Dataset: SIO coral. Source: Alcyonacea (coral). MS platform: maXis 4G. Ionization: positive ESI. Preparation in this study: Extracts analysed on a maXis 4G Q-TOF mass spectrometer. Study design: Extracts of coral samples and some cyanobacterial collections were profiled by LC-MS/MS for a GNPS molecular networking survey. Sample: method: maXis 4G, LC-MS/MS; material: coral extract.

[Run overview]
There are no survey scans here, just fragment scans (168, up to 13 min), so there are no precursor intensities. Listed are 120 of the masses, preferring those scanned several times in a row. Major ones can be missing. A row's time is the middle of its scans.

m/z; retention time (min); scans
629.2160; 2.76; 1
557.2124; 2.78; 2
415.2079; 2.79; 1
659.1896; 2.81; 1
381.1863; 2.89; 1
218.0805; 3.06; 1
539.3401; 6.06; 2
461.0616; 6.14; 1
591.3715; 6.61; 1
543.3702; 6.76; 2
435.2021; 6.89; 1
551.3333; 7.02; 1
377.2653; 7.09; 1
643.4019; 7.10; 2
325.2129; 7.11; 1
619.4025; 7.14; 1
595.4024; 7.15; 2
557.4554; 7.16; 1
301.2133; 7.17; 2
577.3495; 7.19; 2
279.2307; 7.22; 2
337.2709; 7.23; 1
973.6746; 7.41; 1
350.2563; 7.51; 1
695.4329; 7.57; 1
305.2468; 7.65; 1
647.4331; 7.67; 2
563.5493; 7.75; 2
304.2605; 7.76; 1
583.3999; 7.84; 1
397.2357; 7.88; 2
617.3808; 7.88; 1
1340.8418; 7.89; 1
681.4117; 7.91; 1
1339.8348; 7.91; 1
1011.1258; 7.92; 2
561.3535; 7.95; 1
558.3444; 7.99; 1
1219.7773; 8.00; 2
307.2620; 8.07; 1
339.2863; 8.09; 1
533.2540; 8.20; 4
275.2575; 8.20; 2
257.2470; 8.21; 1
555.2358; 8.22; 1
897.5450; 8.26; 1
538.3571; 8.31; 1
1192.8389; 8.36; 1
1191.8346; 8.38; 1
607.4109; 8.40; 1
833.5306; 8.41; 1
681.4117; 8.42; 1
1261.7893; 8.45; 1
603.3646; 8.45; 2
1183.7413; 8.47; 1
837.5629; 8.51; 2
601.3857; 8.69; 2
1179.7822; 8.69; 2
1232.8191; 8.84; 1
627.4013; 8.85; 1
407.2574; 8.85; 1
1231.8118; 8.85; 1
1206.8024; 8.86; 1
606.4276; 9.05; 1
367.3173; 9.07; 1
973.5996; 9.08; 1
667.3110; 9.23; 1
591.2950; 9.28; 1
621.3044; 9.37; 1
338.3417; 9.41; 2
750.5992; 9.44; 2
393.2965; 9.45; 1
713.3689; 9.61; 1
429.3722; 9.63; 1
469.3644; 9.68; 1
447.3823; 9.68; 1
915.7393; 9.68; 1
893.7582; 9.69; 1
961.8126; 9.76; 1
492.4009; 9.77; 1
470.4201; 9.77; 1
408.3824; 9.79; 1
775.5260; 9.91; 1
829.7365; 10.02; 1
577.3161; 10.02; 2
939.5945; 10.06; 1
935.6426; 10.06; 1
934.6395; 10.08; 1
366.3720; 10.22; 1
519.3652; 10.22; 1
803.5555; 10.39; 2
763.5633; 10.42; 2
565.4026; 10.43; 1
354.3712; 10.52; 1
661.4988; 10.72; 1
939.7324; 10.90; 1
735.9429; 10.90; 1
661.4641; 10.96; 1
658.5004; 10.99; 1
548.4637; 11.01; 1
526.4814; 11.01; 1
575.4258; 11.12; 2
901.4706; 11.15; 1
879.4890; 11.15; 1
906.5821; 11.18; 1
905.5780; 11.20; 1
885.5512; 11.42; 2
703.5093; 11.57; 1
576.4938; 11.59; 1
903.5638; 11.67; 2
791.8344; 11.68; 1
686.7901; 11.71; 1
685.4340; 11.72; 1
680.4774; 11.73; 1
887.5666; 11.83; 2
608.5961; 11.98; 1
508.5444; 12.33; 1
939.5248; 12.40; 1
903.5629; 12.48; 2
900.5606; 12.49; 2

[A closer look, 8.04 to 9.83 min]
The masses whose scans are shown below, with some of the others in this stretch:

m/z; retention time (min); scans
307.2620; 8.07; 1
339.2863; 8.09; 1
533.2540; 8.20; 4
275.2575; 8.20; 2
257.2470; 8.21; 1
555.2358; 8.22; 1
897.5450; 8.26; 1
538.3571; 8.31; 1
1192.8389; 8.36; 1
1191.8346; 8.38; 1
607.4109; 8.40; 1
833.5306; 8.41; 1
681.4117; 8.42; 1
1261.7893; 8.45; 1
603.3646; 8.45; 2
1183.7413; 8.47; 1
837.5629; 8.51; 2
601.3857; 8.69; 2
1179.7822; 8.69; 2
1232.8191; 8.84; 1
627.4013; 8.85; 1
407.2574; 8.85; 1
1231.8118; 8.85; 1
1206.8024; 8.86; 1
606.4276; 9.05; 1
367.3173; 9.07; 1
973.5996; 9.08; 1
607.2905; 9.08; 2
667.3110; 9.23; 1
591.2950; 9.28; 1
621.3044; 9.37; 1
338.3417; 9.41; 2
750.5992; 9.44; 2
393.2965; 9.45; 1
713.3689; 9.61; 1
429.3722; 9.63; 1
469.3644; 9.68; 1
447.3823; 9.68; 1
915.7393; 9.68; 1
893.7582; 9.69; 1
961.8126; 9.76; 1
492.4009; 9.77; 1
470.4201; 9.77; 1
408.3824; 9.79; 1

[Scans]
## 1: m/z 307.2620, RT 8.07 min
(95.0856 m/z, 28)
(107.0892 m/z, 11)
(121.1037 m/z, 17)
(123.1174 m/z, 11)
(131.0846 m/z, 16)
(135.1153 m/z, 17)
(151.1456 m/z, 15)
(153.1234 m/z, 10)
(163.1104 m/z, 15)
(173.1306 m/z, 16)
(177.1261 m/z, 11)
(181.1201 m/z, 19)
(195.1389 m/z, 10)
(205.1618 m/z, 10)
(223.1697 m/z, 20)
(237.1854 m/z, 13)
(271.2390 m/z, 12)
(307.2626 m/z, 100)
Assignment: The ion is C20H35O2+.

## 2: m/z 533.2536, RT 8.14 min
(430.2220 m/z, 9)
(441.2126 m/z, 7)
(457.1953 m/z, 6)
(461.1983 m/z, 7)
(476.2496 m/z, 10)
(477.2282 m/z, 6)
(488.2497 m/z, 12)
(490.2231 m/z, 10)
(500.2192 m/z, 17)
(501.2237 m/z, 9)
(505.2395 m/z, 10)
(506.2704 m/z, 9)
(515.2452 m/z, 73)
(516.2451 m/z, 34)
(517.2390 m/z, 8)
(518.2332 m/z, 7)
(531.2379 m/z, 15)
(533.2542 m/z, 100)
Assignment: C33H33N4O3+; most likely C33H32N4O3 as [M+H]+. No structure assigned. Class: Tetrapyrroles and derivatives. This scan alone may not settle the call.
Peak formulas, by exact mass:
  430.2220 C27H30N2O3+•
  477.2282 C30H29N4O2+
  490.2231 C32H30N2O3+•
  500.2192 C32H28N4O2+•
  515.2452 C33H31N4O2+
  533.2542 precursor

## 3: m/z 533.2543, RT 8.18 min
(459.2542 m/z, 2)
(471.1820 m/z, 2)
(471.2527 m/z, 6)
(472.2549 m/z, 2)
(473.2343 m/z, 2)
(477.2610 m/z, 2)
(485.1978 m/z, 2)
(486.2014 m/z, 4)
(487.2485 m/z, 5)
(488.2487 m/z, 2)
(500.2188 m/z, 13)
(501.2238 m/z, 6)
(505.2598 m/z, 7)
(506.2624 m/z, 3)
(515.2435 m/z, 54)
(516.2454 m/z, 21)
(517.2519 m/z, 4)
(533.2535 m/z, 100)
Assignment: C33H33N4O3+; most likely C33H32N4O3 as [M+H]+. No structure assigned.
Peak formulas, by exact mass:
  471.2527 C32H31N4+
  487.2485 C32H31N4O+
  500.2188 C32H28N4O2+•
  505.2598 C32H33N4O2+
  515.2435 C33H31N4O2+
  533.2535 precursor

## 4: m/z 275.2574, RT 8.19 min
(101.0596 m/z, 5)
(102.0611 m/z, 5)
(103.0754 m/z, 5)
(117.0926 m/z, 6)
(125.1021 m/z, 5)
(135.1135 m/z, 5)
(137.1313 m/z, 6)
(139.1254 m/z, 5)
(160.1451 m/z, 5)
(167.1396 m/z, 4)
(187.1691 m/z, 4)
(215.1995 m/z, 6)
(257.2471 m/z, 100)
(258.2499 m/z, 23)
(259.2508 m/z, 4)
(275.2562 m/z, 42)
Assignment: C16H35O3+; most likely C16H34O3 as [M+H]+. No structure assigned.
Peak formulas, by exact mass:
  101.0596 C5H9O2+
  103.0754 C5H11O2+
  137.1313 C10H17+
  215.1995 C13H27O2+
  257.2471 C16H33O2+
  275.2562 precursor

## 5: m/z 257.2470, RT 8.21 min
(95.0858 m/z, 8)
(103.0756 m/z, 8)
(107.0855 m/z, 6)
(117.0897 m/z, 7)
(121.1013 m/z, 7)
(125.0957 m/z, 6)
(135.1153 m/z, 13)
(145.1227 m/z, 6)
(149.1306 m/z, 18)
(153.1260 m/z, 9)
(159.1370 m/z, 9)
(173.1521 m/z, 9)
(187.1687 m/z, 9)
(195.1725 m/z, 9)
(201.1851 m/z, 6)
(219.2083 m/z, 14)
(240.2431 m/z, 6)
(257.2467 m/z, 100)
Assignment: The ion is C16H33O2+.

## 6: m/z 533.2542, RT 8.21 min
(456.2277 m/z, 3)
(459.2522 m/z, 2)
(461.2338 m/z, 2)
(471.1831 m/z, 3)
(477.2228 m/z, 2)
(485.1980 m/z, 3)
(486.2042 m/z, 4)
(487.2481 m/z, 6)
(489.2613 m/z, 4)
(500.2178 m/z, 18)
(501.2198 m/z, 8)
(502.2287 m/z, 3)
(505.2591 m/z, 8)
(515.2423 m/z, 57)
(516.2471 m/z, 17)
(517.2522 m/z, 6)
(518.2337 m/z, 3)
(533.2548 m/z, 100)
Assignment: Best ion formula, uncertain: C33H33N4O3+.
Peak formulas, by exact mass:
  456.2277 C28H30N3O3+
  459.2522 C31H31N4+
  487.2481 C32H31N4O+
  489.2613 C32H33N4O+
  500.2178 C32H28N4O2+•
  505.2591 C32H33N4O2+
  515.2423 C33H31N4O2+
  533.2548 precursor

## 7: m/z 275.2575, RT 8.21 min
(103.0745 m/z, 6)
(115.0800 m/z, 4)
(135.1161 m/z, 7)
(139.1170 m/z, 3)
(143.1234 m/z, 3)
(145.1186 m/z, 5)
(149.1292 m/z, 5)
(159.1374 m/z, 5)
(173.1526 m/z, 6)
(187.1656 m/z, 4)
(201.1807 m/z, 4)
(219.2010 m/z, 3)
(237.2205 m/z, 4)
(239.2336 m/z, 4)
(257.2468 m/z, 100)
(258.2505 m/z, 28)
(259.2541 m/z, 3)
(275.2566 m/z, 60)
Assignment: The ion is C16H35O3+. Another ion of the same compound would help confirm this.
Peak formulas, by exact mass:
  103.0745 C5H11O2+
  135.1161 C10H15+
  159.1374 C9H19O2+
  173.1526 C10H21O2+
  257.2468 C16H33O2+
  275.2566 precursor

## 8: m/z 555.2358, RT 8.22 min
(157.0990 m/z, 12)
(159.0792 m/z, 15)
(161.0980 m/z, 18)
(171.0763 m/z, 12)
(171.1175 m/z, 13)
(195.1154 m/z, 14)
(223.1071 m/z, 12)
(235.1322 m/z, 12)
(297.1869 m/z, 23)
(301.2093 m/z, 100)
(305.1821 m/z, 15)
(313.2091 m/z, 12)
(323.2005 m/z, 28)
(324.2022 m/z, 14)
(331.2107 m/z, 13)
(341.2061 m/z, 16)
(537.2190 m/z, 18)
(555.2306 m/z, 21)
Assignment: Elutes with scan 2, and together they fit one molecule, C33H32N4O3, as [M+H]+ there and [M+Na]+ here. That would make the ion C33H32N4NaO3+.

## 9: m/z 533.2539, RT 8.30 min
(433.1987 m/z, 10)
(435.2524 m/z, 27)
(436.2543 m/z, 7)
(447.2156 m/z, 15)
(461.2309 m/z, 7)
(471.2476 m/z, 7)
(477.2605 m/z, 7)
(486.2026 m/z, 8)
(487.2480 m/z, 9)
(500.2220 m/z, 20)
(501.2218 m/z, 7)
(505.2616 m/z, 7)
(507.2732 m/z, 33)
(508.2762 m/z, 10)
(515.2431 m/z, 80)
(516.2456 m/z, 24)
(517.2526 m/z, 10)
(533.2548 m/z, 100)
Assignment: C33H33N4O3+; most likely C33H32N4O3 as [M+H]+. No structure assigned. This scan alone may not settle the call.
Peak formulas, by exact mass:
  433.1987 C28H25N4O+
  435.2524 C29H31N4+
  447.2156 C29H27N4O+
  461.2309 C30H29N4O+
  487.2480 C32H31N4O+
  515.2431 C33H31N4O2+
  533.2548 precursor

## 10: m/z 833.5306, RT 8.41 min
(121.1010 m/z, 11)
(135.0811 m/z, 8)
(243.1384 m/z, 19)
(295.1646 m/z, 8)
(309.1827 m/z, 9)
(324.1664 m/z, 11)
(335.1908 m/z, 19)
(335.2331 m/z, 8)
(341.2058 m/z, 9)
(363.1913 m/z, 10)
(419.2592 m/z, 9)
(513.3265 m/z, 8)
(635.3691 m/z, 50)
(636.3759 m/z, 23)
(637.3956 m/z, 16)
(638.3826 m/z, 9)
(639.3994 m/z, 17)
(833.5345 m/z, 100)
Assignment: By mass alone: 121.1010 C9H13+.

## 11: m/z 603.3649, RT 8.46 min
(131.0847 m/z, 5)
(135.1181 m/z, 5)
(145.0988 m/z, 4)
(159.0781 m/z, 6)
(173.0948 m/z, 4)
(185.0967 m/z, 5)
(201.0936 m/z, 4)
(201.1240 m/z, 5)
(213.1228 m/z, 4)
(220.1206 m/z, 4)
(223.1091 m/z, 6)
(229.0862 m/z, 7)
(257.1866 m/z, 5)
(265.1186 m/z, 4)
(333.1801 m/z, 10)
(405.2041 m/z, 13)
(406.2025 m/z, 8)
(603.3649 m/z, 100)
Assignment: Best ion formula, uncertain: C36H52NaO6+.
Peak formulas, by exact mass:
  131.0847 C10H11+
  159.0781 C9H12NaO+
  173.0948 C12H13O+
  201.1240 C12H18NaO+
  223.1091 C14H16NaO+
  229.0862 C14H13O3+
  257.1866 C16H26NaO+
  265.1186 C16H18NaO2+
  333.1801 C21H26NaO2+
  603.3649 precursor

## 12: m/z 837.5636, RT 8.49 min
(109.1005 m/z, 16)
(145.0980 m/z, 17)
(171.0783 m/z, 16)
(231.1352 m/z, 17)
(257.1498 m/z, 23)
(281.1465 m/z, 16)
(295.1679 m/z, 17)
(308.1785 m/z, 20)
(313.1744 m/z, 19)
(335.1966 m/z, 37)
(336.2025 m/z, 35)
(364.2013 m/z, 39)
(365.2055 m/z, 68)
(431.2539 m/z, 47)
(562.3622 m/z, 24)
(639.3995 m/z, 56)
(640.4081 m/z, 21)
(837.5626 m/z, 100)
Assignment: By mass alone: 109.1005 C8H13+.

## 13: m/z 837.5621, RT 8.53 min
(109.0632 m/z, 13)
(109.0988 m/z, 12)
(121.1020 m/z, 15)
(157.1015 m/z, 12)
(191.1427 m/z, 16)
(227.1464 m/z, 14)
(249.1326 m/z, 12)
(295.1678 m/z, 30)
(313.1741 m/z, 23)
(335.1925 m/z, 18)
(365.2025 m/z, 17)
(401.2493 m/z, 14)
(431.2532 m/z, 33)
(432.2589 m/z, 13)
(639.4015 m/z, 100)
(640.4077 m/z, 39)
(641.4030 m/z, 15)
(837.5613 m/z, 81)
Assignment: By mass alone: 157.1015 C12H13+.

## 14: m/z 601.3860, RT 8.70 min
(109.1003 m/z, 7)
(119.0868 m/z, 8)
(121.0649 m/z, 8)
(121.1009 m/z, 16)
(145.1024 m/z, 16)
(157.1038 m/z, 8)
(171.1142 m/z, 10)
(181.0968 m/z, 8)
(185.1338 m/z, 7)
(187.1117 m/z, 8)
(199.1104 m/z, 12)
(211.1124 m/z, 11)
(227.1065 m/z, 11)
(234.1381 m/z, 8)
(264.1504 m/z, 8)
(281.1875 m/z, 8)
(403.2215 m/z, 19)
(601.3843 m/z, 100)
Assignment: By mass alone: 121.1009 C9H13+, 121.0649 C8H9O+, 109.1003 C8H13+.

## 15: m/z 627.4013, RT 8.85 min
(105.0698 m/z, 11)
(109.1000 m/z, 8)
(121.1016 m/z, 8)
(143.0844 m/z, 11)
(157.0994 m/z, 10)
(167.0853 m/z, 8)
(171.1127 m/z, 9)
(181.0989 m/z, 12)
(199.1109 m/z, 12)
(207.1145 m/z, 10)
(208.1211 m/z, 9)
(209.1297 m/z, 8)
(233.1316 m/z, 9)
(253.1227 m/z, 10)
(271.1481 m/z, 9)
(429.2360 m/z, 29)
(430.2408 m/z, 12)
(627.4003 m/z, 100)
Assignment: By mass alone: 143.0844 C11H11+, 121.1016 C9H13+, 109.1000 C8H13+, 105.0698 C8H9+.

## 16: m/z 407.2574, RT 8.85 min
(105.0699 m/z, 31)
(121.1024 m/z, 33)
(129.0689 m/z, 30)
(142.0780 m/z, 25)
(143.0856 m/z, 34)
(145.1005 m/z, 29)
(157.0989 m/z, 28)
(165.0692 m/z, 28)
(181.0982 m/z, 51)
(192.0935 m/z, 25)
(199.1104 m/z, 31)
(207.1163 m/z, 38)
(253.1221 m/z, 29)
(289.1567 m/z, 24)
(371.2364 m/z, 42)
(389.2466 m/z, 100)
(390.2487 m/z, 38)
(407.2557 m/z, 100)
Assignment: Precursor loses H2O to 389.2466, 2 H2O to 371.2364. By mass alone: 145.1005 C11H13+, 143.0856 C11H11+, 129.0689 C10H9+, 105.0699 C8H9+.

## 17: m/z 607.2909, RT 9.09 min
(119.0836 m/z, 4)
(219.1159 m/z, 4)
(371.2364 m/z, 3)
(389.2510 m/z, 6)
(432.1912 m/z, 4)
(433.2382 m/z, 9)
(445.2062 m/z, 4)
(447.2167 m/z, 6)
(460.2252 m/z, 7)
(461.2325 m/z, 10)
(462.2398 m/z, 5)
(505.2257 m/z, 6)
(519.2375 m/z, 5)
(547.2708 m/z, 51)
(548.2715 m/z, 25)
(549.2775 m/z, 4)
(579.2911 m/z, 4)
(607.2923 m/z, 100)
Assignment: Best ion formula, uncertain: C36H39N4O5+. Class: Tetrapyrroles and derivatives.
Peak formulas, by exact mass:
  219.1159 C17H15+
  371.2364 C27H31O+
  432.1912 C25H26N3O4+
  460.2252 C32H30NO2+
  461.2325 C30H29N4O+
  505.2257 C33H31NO4+•
  519.2375 C32H31N4O3+
  547.2708 C34H35N4O3+
  607.2923 precursor

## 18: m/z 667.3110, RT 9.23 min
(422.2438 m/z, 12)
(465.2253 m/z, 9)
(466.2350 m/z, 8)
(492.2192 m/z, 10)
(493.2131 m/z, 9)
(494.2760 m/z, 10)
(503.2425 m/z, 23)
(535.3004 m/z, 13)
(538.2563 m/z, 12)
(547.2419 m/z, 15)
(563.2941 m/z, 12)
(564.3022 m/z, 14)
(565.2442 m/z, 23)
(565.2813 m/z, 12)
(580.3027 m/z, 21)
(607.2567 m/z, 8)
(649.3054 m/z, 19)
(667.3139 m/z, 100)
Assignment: Best ion formula, uncertain: C38H43N4O7+.
Peak formulas, by exact mass:
  466.2350 C31H32NO3+
  492.2192 C35H28N2O+•
  538.2563 C34H36NO5+
  547.2419 C31H35N2O7+
  565.2442 C33H33N4O5+
  565.2813 C34H37N4O4+
  607.2567 C37H37NO7+•
  667.3139 precursor
Structure candidates for C38H42N4O7 [M+H]+, most likely first:
  CCCOC(=O)CCC1C2=NC(=CC3=NC(=CC4=NC(=CC5=NC6=C2C(O)(C(=O)OC)OC(=O)C6=C5C)C(CC)=C4C)C(CC)=C3C)C1C (in silico), p=10%
  not listed, p=90%

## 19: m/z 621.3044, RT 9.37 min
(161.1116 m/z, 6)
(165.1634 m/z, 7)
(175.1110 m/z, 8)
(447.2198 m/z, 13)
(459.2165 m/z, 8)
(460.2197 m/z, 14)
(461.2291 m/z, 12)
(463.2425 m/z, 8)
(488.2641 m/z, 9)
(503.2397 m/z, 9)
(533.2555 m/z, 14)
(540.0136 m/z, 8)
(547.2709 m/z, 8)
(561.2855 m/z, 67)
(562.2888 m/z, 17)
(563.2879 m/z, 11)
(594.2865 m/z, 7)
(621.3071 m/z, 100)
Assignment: Best ion formula, uncertain: C37H41N4O5+. This scan alone may not settle the call.
Peak formulas, by exact mass:
  165.1634 C12H21+
  175.1110 C12H15O+
  447.2198 C31H29NO2+•
  460.2197 C27H30N3O4+
  488.2641 C30H36N2O4+•
  503.2397 C29H33N3O5+•
  533.2555 C33H33N4O3+
  547.2709 C34H35N4O3+
  561.2855 C35H37N4O3+
  621.3071 precursor
Structure candidates, most likely first:
  C=Cc1c(C)c2cc3nc(c4c5[nH]c(cc6nc(cc1[nH]2)C(C)=C6CC)c(C)c5C(=C)C4(O)C(=O)OC)C(CCC(=O)OCC)C3 as [M+H]+, p=27%
  C=Cc1c(C)c2cc3nc(c(CC(=O)OC)c4nc(cc5[nH]c(cc1[nH]2)c(C)c5CC)C(C)=C4C(=O)OC)C(CCC(=O)OC)C3C as [M+H-H2O]+, p=3%
  not listed, p=70%

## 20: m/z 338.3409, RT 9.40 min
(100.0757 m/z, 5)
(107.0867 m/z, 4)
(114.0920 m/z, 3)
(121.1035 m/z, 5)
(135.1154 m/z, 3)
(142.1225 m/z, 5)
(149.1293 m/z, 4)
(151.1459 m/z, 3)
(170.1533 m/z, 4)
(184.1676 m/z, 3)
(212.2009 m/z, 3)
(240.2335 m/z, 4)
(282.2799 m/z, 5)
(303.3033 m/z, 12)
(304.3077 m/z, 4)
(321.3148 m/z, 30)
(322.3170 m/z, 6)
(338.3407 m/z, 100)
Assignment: Tentatively the lipid FA 22:1 amide (C22H43NO, [M+H]+).
Peak formulas, by exact mass:
  100.0757 C5H10NO+
  114.0920 C6H12NO+
  142.1225 C8H16NO+
  170.1533 C10H20NO+
  212.2009 C13H26NO+
  303.3033 C22H39+
  321.3148 C22H41O+
  338.3407 precursor

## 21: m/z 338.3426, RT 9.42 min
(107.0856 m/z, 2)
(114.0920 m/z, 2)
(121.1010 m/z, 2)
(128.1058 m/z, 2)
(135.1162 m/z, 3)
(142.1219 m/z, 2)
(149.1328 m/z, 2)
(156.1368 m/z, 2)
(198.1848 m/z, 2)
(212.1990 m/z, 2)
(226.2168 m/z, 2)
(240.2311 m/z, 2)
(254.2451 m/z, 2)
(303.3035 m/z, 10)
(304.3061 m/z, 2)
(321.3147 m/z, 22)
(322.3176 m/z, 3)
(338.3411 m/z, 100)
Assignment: C22H44NO+; most likely C22H43NO as [M+H]+. No structure assigned. Class: Fatty Acyls.
Peak formulas, by exact mass:
  107.0856 C8H11+
  121.1010 C9H13+
  128.1058 C7H14NO+
  135.1162 C10H15+
  142.1219 C8H16NO+
  149.1328 C11H17+
  156.1368 C9H18NO+
  198.1848 C12H24NO+
  226.2168 C14H28NO+
  240.2311 C15H30NO+
  303.3035 C22H39+
  321.3147 C22H41O+
  338.3411 precursor

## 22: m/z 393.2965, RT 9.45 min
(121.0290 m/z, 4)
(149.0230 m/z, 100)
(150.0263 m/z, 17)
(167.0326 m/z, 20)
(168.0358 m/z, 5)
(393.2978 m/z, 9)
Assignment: C22H42NaO4+; most likely C22H42O4 as [M+Na]+. No structure assigned.

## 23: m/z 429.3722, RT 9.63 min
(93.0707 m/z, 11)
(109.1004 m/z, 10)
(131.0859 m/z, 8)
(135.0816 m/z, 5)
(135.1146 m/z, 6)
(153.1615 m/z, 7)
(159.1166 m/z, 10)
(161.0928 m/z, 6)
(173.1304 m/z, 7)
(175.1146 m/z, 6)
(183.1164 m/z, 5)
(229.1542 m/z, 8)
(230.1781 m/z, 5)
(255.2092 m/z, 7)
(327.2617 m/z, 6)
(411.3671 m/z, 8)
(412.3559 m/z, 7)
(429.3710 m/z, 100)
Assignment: The ion is C29H49O2+.

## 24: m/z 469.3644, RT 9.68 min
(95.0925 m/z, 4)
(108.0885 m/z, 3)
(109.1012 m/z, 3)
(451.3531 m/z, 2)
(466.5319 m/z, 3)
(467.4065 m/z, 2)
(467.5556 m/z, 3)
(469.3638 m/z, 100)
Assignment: The ion is C29H50NaO3+. Another ion of the same compound would help confirm this.

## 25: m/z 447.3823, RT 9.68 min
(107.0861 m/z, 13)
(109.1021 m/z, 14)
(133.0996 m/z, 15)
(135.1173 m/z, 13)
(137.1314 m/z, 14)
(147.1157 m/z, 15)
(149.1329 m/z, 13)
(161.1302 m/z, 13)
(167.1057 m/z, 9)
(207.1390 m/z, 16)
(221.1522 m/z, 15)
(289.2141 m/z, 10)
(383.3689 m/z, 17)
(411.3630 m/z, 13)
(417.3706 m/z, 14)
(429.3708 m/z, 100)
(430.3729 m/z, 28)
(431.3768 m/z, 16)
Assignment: The ion is C29H51O3+.
Peak formulas, by exact mass:
  107.0861 C8H11+
  135.1173 C10H15+
  137.1314 C10H17+
  147.1157 C11H15+
  149.1329 C11H17+
  167.1057 C10H15O2+
  221.1522 C14H21O2+
  289.2141 C19H29O2+
  411.3630 C29H47O+
  417.3706 C28H49O2+
  429.3708 C29H49O2+

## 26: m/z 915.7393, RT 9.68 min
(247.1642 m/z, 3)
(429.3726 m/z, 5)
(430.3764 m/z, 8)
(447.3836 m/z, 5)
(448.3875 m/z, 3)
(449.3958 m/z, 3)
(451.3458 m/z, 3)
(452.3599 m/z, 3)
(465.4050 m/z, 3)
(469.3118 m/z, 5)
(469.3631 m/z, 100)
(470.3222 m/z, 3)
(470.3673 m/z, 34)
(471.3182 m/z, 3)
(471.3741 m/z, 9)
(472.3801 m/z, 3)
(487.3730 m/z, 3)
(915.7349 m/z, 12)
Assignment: Best ion formula, uncertain: C58H100NaO6+.
Peak formulas, by exact mass:
  429.3726 C29H49O2+
  447.3836 C29H51O3+
  469.3631 C29H50NaO3+
  915.7349 precursor

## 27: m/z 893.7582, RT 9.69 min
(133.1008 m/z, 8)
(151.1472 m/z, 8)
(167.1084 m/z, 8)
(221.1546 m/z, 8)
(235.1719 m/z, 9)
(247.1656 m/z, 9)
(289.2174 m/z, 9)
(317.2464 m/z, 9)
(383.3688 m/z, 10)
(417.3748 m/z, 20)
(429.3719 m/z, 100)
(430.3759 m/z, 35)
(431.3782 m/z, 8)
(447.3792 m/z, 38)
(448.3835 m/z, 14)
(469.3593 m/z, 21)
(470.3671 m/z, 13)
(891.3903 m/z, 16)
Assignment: Best ion formula, uncertain: C58H101O6+.

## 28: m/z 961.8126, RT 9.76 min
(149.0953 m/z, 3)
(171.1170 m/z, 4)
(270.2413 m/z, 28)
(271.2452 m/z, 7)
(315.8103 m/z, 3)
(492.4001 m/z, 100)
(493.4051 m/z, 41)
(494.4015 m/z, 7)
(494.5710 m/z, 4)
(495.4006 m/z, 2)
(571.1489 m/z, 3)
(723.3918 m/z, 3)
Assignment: Tentatively 2-[dodecanoyl(2-hydroxyethyl)amino]ethyl dodecanoate, CCCCCCCCCCCC(=O)OCCN(CCO)C(=O)CCCCCCCCCCC or a related isomer (C28H55NO4, [2M+Na]+). Another ion of the same compound would help confirm this.
Peak formulas, by exact mass:
  270.2413 C16H32NO2+
  492.4001 C28H55NNaO4+
  494.4015 C26H56NO7+

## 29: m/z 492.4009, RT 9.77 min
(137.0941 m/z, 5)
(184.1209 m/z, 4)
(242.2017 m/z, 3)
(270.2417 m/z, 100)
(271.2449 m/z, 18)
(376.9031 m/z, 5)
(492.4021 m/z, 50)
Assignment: Comes out with scan 28, and together they fit one molecule, C28H55NO4, as [2M+Na]+ there and [M+Na]+ here. Tentatively 2-[dodecanoyl(2-hydroxyethyl)amino]ethyl dodecanoate, CCCCCCCCCCCC(=O)OCCN(CCO)C(=O)CCCCCCCCCCC or a related isomer (C28H55NO4, [M+Na]+).
Peak formulas, by exact mass:
  137.0941 C7H14NaO+
  270.2417 C16H32NO2+
  492.4021 precursor

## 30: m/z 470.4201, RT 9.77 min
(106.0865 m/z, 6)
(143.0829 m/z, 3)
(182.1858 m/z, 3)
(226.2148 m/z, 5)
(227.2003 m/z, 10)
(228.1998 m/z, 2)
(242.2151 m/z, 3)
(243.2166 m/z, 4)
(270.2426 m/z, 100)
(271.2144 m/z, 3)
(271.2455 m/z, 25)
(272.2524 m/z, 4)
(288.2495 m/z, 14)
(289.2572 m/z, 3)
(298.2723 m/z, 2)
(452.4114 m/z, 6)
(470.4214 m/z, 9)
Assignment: Elutes with scan 28, and together they fit one molecule, C28H55NO4, as [2M+Na]+ there and [M+H]+ here. Tentatively 2-[dodecanoyl(2-hydroxyethyl)amino]ethyl dodecanoate, CCCCCCCCCCCC(=O)OCCN(CCO)C(=O)CCCCCCCCCCC or a related isomer (C28H55NO4, [M+H]+). This scan alone may not settle the call.
Peak formulas, by exact mass:
  106.0865 C4H12NO2+
  226.2148 C14H28NO+
  227.2003 C14H27O2+
  270.2426 C16H32NO2+
  470.4214 precursor

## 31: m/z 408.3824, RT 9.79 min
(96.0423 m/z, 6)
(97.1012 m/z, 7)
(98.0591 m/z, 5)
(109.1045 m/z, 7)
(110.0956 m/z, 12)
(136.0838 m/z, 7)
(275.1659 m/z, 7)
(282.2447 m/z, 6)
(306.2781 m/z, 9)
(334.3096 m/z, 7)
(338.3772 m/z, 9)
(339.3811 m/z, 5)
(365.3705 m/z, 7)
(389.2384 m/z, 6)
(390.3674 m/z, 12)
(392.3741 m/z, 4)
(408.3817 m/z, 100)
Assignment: Best ion formula, uncertain: C26H50NO2+. Another ion of the same compound would help confirm this.

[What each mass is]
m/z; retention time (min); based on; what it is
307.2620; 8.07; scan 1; probably C20H35O2+
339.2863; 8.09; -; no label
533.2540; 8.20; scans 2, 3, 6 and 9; probably C33H32N4O3 [M+H]+
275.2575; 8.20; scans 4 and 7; probably C16H34O3 [M+H]+
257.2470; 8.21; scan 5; probably C16H33O2+
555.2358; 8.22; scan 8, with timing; probably [M+Na]+ of the molecule that gives 533.2540 (C33H32N4O3)
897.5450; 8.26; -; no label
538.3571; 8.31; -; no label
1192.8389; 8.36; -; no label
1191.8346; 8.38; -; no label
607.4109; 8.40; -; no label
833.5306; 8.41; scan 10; no label
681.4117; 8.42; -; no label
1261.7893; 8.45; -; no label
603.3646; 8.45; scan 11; tentatively C36H52NaO6+
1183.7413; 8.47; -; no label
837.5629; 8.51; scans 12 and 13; no label
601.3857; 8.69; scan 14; no label
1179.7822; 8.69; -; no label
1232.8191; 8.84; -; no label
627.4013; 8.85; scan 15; no label
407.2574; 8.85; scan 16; no label
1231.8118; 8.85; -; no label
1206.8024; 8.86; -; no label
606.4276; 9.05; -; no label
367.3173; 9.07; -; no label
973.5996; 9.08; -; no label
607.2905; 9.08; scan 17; tentatively C36H39N4O5+
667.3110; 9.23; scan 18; tentatively C38H43N4O7+
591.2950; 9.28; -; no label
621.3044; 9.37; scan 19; tentatively C37H41N4O5+
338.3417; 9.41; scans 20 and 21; tentatively FA 22:1 amide, C22H43NO [M+H]+, usually a lab contaminant
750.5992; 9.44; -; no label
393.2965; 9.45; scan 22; probably C22H42O4 [M+Na]+
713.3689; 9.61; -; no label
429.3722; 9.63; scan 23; probably C29H49O2+
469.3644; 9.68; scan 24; probably C29H50NaO3+
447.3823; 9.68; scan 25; C29H51O3+
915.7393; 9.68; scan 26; tentatively C58H100NaO6+
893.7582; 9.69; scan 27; tentatively C58H101O6+
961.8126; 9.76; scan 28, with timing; probably [2M+Na]+ of the molecule that gives 470.4201 (C28H55NO4), usually a lab contaminant
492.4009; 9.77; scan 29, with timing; probably [M+Na]+ of the molecule that gives 470.4201 (C28H55NO4), usually a lab contaminant
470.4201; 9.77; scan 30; tentatively 2-[dodecanoyl(2-hydroxyethyl)amino]ethyl dodecanoate or an isomer, C28H55NO4 [M+H]+, usually a lab contaminant
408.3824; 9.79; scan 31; tentatively C26H50NO2+

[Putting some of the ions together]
- At 8.20 min, 2 masses probably come from one molecule, C33H32N4O3: 533.2540 [M+H]+ and 555.2358 [M+Na]+.
- At 9.77 min, 3 masses probably come from one molecule, tentatively 2-[dodecanoyl(2-hydroxyethyl)amino]ethyl dodecanoate or an isomer (C28H55NO4), usually a lab contaminant: 470.4201 [M+H]+, 492.4009 [M+Na]+ and 961.8126 [2M+Na]+.